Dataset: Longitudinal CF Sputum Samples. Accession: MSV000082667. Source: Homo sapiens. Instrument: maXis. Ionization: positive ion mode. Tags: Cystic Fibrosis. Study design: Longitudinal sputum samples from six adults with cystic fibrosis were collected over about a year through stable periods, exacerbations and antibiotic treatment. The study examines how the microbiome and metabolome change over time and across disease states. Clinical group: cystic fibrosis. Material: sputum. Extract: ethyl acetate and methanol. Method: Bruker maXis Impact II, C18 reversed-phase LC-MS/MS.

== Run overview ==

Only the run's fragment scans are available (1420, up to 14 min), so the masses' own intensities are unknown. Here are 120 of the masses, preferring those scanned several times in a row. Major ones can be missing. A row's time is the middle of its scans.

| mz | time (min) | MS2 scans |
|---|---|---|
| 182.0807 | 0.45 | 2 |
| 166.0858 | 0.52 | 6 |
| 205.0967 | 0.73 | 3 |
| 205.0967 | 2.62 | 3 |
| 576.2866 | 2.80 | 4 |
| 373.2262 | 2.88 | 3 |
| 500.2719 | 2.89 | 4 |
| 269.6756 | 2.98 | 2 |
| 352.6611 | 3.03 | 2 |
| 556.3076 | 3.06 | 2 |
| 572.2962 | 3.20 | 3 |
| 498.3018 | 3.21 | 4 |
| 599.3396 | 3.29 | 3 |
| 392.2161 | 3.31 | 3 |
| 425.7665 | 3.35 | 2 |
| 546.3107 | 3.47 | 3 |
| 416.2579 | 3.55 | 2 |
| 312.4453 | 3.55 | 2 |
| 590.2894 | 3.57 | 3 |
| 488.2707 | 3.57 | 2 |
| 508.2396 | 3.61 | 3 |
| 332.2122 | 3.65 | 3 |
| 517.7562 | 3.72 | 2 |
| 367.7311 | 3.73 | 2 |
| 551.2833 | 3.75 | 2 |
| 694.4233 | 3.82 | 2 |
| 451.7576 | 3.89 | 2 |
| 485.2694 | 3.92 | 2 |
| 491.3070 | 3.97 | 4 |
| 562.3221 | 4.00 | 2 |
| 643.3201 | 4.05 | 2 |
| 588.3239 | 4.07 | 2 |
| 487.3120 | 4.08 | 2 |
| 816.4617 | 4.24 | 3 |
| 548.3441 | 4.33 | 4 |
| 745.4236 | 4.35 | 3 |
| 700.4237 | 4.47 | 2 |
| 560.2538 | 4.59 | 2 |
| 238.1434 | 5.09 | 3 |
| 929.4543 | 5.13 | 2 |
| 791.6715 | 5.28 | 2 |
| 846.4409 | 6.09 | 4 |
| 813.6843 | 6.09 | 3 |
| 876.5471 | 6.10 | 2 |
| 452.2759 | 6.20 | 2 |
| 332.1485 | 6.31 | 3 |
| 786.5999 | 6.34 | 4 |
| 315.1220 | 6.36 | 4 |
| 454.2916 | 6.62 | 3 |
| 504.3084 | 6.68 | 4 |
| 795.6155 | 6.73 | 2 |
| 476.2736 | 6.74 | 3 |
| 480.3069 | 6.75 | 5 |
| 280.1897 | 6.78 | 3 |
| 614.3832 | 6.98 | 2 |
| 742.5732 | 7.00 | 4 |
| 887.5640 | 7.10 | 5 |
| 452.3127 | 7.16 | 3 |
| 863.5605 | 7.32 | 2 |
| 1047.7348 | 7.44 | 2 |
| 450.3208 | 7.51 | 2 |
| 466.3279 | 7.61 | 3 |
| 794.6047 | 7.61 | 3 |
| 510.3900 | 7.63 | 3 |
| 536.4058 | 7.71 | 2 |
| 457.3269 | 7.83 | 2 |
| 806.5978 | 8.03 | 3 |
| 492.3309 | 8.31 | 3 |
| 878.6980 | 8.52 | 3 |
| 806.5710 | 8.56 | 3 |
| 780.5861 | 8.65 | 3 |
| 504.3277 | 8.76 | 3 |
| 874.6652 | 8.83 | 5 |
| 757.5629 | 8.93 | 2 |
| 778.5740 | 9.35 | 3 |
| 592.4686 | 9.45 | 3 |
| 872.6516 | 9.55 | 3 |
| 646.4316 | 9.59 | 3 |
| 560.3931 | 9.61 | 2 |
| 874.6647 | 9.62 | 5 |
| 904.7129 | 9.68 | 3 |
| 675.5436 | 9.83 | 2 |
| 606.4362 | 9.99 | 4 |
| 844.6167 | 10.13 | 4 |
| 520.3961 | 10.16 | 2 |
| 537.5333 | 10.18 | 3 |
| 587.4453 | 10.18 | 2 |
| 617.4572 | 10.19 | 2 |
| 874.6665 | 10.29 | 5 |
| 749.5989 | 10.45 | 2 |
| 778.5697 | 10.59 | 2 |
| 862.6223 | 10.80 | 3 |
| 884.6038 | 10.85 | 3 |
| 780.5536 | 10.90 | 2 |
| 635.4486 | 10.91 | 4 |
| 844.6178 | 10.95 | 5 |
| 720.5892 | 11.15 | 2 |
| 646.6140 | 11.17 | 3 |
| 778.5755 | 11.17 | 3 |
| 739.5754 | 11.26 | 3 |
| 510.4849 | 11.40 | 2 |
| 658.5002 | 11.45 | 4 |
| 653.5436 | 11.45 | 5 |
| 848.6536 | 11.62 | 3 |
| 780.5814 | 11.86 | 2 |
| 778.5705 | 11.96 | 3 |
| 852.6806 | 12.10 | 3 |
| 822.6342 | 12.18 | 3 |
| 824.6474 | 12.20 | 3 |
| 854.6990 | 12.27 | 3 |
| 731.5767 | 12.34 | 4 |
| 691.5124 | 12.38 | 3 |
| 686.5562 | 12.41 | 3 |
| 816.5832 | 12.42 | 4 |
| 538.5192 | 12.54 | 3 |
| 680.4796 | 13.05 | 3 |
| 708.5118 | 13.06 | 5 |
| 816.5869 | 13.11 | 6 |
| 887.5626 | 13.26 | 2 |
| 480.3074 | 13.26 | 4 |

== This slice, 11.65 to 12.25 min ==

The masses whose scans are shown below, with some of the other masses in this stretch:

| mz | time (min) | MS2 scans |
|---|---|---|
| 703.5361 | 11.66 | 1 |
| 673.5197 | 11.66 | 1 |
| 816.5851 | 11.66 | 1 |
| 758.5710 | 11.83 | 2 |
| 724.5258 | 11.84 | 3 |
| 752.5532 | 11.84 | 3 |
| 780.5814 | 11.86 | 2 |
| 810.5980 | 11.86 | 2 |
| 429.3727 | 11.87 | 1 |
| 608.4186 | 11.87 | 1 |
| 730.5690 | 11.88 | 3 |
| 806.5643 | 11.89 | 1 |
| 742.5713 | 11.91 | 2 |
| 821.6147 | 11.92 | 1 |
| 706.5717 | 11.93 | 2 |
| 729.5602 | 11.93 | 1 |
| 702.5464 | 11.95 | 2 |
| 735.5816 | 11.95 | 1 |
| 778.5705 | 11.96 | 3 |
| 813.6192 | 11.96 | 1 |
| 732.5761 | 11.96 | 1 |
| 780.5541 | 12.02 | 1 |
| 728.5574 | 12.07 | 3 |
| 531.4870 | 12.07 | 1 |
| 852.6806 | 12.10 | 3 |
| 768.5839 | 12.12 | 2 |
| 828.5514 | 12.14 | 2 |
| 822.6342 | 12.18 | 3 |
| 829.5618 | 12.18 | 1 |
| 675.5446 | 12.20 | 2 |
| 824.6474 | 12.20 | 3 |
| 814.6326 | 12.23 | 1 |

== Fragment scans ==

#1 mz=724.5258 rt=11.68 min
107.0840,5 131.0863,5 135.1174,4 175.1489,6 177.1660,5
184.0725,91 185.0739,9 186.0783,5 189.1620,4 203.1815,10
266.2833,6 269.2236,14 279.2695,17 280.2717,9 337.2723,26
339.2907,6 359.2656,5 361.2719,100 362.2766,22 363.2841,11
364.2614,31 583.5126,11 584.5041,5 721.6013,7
Composition C41H75NO7P+; not identified further. (p = 0.99).
Annotated peaks: 584.5041 C38H66NO3+ | 361.2719 C23H37O3+ | 337.2723 C21H37O3+ | 269.2236 C20H29+ | 266.2833 C18H36N+ | 189.1620 C14H21+ | 135.1174 C10H15+ | 131.0863 C10H11+ | 107.0840 C8H11+

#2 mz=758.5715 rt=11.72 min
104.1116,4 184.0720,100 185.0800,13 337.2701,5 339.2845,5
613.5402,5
[M+H]+ of PC 34:2, C42H80NO8P (rule-based lipid annotation). Only the total of carbons and double bonds is known.
Annotated peaks: 337.2701 C21H37O3+ | 185.0800 C9H13O4+

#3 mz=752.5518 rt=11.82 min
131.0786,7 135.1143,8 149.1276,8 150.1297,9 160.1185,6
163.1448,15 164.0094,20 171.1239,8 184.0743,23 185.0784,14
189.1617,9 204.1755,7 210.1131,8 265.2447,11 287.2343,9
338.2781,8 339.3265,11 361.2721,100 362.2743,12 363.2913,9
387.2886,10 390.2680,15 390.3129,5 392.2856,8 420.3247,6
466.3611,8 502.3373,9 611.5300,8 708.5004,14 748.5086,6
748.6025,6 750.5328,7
Composition C41H80NNaO7P+; not identified further. This ion alone may not settle the call. (p = 0.92).
Annotated peaks: 466.3611 C24H53NO5P+ | 420.3247 C22H47NO4P+ | 387.2886 C25H39O3+ | 339.3265 C22H43O2+ | 204.1755 C14H22N+

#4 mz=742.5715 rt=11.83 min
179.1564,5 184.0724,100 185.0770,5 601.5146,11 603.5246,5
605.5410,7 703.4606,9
Level 3: PC O-34:3 | C42H80NO7P | [M+H]+.
Annotated peaks: 601.5146 C39H69O4+

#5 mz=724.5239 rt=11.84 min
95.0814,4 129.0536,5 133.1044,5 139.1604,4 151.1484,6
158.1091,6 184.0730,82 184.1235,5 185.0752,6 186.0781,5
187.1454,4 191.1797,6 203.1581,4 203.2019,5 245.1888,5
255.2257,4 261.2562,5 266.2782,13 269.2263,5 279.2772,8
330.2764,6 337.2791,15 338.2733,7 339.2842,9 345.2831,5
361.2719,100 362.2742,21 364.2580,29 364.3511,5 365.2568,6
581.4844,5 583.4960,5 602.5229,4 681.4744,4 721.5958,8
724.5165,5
Composition C41H75NO7P+; not identified further. (p = 0.96). Class: Glycerophospholipids.
Annotated peaks: 724.5165 precursor | 364.2580 C18H39NO4P+ | 361.2719 C23H37O3+ | 330.2764 C22H36NO+ | 269.2263 C20H29+ | 261.2562 C19H33+ | 245.1888 C17H25O+ | 191.1797 C14H23+ | 151.1484 C11H19+ | 129.0536 C6H9O3+

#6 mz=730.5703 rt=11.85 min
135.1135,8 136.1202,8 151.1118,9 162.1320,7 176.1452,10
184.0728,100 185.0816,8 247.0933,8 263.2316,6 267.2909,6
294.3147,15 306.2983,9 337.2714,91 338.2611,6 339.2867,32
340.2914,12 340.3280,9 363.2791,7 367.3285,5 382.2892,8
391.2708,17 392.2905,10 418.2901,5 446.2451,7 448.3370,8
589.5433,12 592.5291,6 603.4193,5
Composition C41H81NO7P+; not identified further. (p = 0.98).
Annotated peaks: 592.5291 C37H70NO4+ | 339.2867 C21H39O3+ | 337.2714 C21H37O3+ | 294.3147 C20H40N+ | 185.0816 C9H13O4+ | 151.1118 C10H15O+

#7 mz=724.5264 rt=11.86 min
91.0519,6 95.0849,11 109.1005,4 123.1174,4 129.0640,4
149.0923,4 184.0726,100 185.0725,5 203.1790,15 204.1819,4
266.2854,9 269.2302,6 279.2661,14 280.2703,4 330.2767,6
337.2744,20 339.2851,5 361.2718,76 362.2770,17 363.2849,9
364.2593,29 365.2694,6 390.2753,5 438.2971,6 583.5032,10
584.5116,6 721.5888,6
Composition C41H75NO7P+; not identified further. (p = 0.99).
Annotated peaks: 584.5116 C35H71NO3P+ | 583.5032 C39H67O3+ | 438.2971 C21H45NO6P+ | 363.2849 C23H39O3+ | 361.2718 C23H37O3+ | 339.2851 C21H39O3+ | 330.2767 C22H36NO+ | 279.2661 C19H35O+ | 203.1790 C15H23+ | 123.1174 C9H15+ | 109.1005 C8H13+ | 95.0849 C7H11+

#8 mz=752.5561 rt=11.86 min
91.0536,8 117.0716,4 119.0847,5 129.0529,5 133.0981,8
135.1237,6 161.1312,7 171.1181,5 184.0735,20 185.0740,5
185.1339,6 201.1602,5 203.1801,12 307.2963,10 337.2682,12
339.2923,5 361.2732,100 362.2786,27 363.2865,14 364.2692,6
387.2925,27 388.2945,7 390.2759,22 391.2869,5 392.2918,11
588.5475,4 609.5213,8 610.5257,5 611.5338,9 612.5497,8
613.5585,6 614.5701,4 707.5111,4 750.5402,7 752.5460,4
Composition C41H80NNaO7P+; not identified further. (p = 0.93). Class: Glycerophospholipids. This ion alone may not settle the call.
Annotated peaks: 611.5338 C39H72NaO3+ | 361.2732 C23H37O3+ | 337.2682 C19H38NaO3+ | 203.1801 C15H23+ | 161.1312 C12H17+ | 119.0847 C9H11+ | 91.0536 C7H7+

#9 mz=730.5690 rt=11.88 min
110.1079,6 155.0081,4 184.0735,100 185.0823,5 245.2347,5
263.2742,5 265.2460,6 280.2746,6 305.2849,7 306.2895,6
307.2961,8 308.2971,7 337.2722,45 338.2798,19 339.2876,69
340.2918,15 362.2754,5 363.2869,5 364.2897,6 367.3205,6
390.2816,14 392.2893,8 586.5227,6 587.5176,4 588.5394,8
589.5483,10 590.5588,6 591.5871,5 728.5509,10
Composition C41H81NO7P+; not identified further. (p = 1.00).
Annotated peaks: 590.5588 C35H77NO3P+ | 392.2893 C20H43NO4P+ | 367.3205 C23H43O3+ | 363.2869 C23H39O3+ | 339.2876 C21H39O3+ | 337.2722 C21H37O3+ | 307.2961 C21H39O+ | 305.2849 C21H37O+ | 263.2742 C19H35+

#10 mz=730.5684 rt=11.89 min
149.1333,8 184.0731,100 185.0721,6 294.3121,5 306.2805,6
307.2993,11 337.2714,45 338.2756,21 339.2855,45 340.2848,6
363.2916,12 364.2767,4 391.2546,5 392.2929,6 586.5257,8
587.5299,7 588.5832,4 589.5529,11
Composition C41H81NO7P+; not identified further. (p = 1.00).
Annotated peaks: 589.5529 C39H73O3+ | 586.5257 C35H73NO3P+ | 340.2848 C20H38NO3+ | 339.2855 C21H39O3+ | 337.2714 C21H37O3+ | 307.2993 C21H39O+ | 294.3121 C20H40N+

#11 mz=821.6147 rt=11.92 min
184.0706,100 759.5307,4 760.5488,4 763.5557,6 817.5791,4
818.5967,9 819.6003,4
Best ion formula, uncertain: C47H86N2O7P+. This ion alone may not settle the call. (p = 0.54).
Annotated peaks: 763.5557 C45H80O7P+

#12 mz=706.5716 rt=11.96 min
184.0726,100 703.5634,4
ether phosphatidylcholine; PC O-31:0; C39H80NO7P; [M+H]+.

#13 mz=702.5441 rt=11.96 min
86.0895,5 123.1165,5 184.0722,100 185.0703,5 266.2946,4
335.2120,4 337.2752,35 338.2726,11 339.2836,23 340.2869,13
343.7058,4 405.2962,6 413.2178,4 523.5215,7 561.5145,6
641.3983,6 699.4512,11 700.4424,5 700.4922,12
Composition C39H77NO7P+; not identified further. (p = 0.96).
Annotated peaks: 523.5215 C38H67+ | 123.1165 C9H15+

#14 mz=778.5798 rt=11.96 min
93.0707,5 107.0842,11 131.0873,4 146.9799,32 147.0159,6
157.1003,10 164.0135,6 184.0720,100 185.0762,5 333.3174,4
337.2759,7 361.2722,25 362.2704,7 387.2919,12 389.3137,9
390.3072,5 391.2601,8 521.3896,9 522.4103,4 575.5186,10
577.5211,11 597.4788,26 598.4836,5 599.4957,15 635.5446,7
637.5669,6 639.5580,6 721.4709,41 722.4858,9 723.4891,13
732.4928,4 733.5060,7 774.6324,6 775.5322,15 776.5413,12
Best ion formula, uncertain: C45H81NO7P+. A better scan would help confirm this. (p = 0.63).
Annotated peaks: 637.5669 C40H78O3P+ | 521.3896 C28H58O6P+ | 389.3137 C22H46O3P+ | 361.2722 C23H37O3+ | 157.1003 C12H13+ | 107.0842 C8H11+ | 93.0707 C7H9+

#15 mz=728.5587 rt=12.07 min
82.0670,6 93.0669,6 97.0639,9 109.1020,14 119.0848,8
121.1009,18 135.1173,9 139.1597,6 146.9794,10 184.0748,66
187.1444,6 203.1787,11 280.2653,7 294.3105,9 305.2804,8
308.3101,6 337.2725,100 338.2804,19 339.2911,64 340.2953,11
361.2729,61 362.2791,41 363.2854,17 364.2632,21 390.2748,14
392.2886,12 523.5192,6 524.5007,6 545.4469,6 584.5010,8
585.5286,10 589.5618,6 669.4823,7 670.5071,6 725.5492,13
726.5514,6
Likely formula C41H78NO7P ([M+H]+, ion C41H79NO7P+). (p = 0.92). Class: Glycerophospholipids.
Annotated peaks: 669.4823 C38H70O7P+ | 584.5010 C38H66NO3+ | 524.5007 C33H66NO3+ | 523.5192 C38H67+ | 392.2886 C20H43NO4P+ | 364.2632 C25H34NO+ | 362.2791 C19H41NO3P+ | 361.2729 C23H37O3+ | 337.2725 C21H37O3+ | 305.2804 C21H37O+ | 203.1787 C15H23+ | 135.1173 C10H15+ | 121.1009 C9H13+ | 119.0848 C9H11+ | 109.1020 C8H13+ | 97.0639 C6H9O+

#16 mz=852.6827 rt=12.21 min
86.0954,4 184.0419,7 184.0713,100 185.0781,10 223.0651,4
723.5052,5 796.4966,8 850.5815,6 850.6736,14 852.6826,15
ether phosphatidylcholine; PC O-42:4; C50H94NO7P; [M+H]+.
Annotated peaks: 852.6826 precursor | 86.0954 C5H12N+

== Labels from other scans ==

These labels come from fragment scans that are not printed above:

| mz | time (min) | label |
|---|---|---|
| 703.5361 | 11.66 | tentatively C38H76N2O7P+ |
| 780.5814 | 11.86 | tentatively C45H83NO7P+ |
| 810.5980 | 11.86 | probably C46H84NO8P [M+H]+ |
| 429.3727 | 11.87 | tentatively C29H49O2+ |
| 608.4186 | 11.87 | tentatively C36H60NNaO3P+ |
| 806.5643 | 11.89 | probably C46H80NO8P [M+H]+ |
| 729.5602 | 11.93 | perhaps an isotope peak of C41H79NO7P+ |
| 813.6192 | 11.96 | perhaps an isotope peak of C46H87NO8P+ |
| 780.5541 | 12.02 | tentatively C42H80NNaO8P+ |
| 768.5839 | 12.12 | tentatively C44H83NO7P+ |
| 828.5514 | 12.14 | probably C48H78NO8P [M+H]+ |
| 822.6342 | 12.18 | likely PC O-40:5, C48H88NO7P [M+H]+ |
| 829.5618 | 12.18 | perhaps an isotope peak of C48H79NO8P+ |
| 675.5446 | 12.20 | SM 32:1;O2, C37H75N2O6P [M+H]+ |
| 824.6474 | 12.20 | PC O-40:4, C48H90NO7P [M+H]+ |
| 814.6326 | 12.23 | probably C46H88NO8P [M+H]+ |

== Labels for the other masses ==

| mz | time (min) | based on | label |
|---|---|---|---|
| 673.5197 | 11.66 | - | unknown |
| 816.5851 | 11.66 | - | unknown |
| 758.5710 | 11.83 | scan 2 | PC 34:2, C42H80NO8P [M+H]+ |
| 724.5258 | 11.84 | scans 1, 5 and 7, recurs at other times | C41H75NO7P+ (perhaps background, or a peak's tail) |
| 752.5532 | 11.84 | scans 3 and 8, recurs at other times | probably C41H80NNaO7P+ (perhaps background, or a peak's tail) |
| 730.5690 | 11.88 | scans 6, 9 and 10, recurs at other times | C41H81NO7P+ (perhaps background, or a peak's tail) |
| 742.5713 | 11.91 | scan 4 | PC O-34:3, C42H80NO7P [M+H]+ |
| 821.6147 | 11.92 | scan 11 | tentatively C47H86N2O7P+ |
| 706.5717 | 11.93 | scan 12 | PC O-31:0, C39H80NO7P [M+H]+ |
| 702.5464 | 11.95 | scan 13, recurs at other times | C39H77NO7P+ (perhaps background, or a peak's tail) |
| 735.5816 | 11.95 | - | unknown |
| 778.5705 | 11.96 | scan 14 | tentatively C45H81NO7P+ |
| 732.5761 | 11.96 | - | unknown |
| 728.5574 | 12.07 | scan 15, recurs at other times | probably C41H78NO7P [M+H]+ (perhaps background, or a peak's tail) |
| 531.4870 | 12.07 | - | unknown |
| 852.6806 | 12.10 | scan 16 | PC O-42:4, C50H94NO7P [M+H]+ |